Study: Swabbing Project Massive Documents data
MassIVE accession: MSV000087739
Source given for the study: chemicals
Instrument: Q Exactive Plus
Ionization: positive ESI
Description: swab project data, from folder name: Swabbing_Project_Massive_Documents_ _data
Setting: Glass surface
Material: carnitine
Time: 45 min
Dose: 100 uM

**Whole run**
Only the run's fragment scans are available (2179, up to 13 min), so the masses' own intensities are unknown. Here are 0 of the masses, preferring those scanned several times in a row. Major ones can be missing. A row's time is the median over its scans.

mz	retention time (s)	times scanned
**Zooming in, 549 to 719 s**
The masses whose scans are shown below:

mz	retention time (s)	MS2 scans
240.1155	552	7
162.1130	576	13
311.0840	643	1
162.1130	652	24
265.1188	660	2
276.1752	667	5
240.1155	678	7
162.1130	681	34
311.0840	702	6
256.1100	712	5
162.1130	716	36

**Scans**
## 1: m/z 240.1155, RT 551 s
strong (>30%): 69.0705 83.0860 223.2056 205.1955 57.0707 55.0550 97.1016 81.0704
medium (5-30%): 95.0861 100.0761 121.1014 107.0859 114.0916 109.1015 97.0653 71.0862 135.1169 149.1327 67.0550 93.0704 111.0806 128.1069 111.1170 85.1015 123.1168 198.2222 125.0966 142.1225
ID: Ion formula probably C13H19ClNO+.
Assigned peaks:
- 55.0550 C4H7+
- 57.0707 C4H9+
- 67.0550 C5H7+
- 69.0705 C5H9+
- 71.0862 C5H11+
- 81.0704 C6H9+
- 83.0860 C6H11+
- 85.1015 C6H13+
- 93.0704 C7H9+
- 95.0861 C7H11+
- 97.0653 C6H9O+
- 97.1016 C7H13+
- 100.0761 C5H10NO+
- 107.0859 C8H11+
- 109.1015 C8H13+
- 111.0806 C7H11O+
- 111.1170 C8H15+
- 114.0916 C6H12NO+
- 121.1014 C9H13+
- 123.1168 C9H15+
- 125.0966 C8H13O+
- 128.1069 C7H14NO+
- 135.1169 C10H15+
- 142.1225 C8H16NO+
- 149.1327 C11H17+

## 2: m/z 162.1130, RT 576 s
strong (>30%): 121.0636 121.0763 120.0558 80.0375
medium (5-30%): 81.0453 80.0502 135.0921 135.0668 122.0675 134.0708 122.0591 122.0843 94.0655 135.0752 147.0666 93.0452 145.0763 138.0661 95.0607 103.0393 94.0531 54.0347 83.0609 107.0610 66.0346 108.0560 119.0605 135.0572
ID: Ion formula C7H16NO3+; adduct and structure open. A better scan would help confirm this. Much of the strong signal is not assigned to this ion.

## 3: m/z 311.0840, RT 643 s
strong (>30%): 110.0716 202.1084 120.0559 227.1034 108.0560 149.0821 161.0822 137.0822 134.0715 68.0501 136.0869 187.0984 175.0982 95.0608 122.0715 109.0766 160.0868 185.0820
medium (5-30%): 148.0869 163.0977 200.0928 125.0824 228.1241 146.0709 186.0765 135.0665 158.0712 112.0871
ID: Small ions: 146.0709 C8H8N3+, 109.0766 C6H9N2+, 95.0608 C5H7N2+, 68.0501 C4H6N+.

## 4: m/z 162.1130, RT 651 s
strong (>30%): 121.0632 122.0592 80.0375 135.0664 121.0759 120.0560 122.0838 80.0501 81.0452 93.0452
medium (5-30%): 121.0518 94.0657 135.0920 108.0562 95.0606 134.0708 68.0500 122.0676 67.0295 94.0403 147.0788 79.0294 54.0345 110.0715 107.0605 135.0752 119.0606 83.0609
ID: Ion formula C7H16NO3+; adduct and structure open. A better scan would help confirm this. Much of the strong signal is not assigned to this ion.

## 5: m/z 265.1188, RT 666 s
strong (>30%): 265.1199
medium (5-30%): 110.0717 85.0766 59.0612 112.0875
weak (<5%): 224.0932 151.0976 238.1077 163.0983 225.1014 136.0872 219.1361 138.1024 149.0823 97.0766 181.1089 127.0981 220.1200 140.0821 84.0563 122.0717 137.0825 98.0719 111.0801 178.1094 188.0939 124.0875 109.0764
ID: Ion formula probably C13H17N2O4+. A better scan would help confirm this.
Assigned peaks:
- 59.0612 C2H7N2+
- 85.0766 C4H9N2+
- 97.0766 C5H9N2+
- 109.0764 C6H9N2+
- 111.0801 C7H11O+
- 122.0717 C8H10O+•
- 136.0872 C9H12O+•
- 137.0825 C8H11NO+•
- 163.0983 C10H13NO+•
- 178.1094 C10H14N2O+•
- 181.1089 C10H15NO2+•
- 188.0939 C11H12N2O+•
- 220.1200 C12H16N2O2+•
- 224.0932 C11H14NO4+
- 225.1014 C11H15NO4+•
- 238.1077 C12H16NO4+
- 265.1199 precursor

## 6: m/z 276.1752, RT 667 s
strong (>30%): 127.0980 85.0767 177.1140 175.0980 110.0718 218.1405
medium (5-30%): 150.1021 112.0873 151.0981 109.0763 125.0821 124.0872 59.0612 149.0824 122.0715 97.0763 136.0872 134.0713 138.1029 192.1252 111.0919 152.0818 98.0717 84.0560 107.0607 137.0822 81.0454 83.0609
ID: Small ions: 111.0919 C6H11N2+, 97.0763 C5H9N2+, 85.0767 C4H9N2+, 83.0609 C4H7N2+, 59.0612 C2H7N2+.

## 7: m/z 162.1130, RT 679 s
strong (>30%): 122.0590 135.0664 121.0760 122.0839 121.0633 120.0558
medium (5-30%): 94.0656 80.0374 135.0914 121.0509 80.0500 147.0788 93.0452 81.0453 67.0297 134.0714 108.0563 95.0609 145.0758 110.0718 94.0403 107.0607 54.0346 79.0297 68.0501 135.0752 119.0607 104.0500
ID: Ion formula C7H16NO3+; adduct and structure open. A better scan would help confirm this. Much of the strong signal is not assigned to this ion.

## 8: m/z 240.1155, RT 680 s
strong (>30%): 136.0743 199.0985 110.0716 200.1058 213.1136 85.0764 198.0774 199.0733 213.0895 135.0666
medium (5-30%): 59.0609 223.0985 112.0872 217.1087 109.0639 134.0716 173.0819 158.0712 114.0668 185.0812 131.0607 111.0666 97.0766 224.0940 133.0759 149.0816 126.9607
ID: Reads as calcium adduct ion (CaC10H20N2O2+).

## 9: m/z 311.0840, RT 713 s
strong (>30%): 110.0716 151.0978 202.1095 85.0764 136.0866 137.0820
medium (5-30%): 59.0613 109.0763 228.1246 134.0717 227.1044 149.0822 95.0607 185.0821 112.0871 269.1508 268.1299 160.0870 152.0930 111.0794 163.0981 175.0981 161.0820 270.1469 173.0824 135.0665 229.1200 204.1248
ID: Small ions: 109.0763 C6H9N2+, 95.0607 C5H7N2+, 85.0764 C4H9N2+, 59.0613 C2H7N2+.

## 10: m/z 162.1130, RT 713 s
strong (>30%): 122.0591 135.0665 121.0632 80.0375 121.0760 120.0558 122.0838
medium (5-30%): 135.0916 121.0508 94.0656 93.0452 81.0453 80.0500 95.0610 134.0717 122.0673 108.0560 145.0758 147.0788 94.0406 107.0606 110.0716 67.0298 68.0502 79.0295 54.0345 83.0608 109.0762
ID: Ion formula C7H16NO3+; adduct and structure open. A better scan would help confirm this. Much of the strong signal is not assigned to this ion.

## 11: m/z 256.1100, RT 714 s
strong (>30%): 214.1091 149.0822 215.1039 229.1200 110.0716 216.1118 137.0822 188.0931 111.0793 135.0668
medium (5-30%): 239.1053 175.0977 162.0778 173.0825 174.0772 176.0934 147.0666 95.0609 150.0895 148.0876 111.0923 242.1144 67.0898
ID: Reads as magnesium adduct ion (MgC18H16+).

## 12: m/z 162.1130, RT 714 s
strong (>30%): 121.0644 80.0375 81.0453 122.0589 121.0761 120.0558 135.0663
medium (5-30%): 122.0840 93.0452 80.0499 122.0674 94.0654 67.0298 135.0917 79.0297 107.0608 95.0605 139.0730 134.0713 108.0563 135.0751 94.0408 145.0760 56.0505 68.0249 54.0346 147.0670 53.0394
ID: Ion formula C7H16NO3+; adduct and structure open. A better scan would help confirm this. Much of the strong signal is not assigned to this ion.

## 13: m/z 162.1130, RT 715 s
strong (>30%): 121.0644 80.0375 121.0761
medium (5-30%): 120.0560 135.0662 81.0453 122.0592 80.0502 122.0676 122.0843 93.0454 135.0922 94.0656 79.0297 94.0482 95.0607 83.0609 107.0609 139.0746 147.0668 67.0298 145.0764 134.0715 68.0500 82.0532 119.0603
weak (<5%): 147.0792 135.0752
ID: Ion formula C7H16NO3+; adduct and structure open. A better scan would help confirm this. Much of the strong signal is not assigned to this ion.

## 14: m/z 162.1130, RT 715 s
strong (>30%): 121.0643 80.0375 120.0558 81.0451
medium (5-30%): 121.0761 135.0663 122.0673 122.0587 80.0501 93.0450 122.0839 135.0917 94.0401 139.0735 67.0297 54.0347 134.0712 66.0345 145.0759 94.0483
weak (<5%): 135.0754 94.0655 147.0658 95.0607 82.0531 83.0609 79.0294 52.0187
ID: Ion formula C7H16NO3+; adduct and structure open. A better scan would help confirm this. Much of the strong signal is not assigned to this ion.

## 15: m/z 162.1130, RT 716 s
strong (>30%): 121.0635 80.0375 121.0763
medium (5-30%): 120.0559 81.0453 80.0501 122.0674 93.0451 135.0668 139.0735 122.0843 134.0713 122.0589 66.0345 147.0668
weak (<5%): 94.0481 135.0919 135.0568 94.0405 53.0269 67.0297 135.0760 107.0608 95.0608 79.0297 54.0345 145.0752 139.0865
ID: Ion formula C7H16NO3+; adduct and structure open. A better scan would help confirm this. Much of the strong signal is not assigned to this ion.

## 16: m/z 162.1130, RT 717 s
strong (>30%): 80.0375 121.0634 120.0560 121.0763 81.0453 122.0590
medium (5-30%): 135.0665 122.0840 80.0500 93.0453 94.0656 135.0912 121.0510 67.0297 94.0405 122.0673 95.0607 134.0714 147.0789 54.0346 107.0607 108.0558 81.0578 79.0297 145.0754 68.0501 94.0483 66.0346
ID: Ion formula C7H16NO3+; adduct and structure open. A better scan would help confirm this. Much of the strong signal is not assigned to this ion.

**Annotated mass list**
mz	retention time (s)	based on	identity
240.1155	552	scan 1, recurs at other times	tentatively C13H19ClNO+ (perhaps background, or a peak's tail)
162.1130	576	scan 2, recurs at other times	probably C7H16NO3+ (the spectrum may be mixed) (perhaps background, or a peak's tail)
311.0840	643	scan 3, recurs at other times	unassigned (perhaps background, or a peak's tail)
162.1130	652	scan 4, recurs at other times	probably C7H16NO3+ (the spectrum may be mixed) (perhaps background, or a peak's tail)
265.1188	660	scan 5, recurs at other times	tentatively C13H17N2O4+ (perhaps background, or a peak's tail)
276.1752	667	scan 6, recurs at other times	unassigned (perhaps background, or a peak's tail)
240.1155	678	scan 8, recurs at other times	probably a calcium adduct ion (perhaps background, or a peak's tail)
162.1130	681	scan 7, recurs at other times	probably C7H16NO3+ (the spectrum may be mixed) (perhaps background, or a peak's tail)
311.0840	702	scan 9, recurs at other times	unassigned (perhaps background, or a peak's tail)
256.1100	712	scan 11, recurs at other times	probably a magnesium adduct ion (perhaps background, or a peak's tail)
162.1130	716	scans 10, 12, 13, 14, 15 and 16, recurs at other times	probably C7H16NO3+ (the spectrum may be mixed) (perhaps background, or a peak's tail)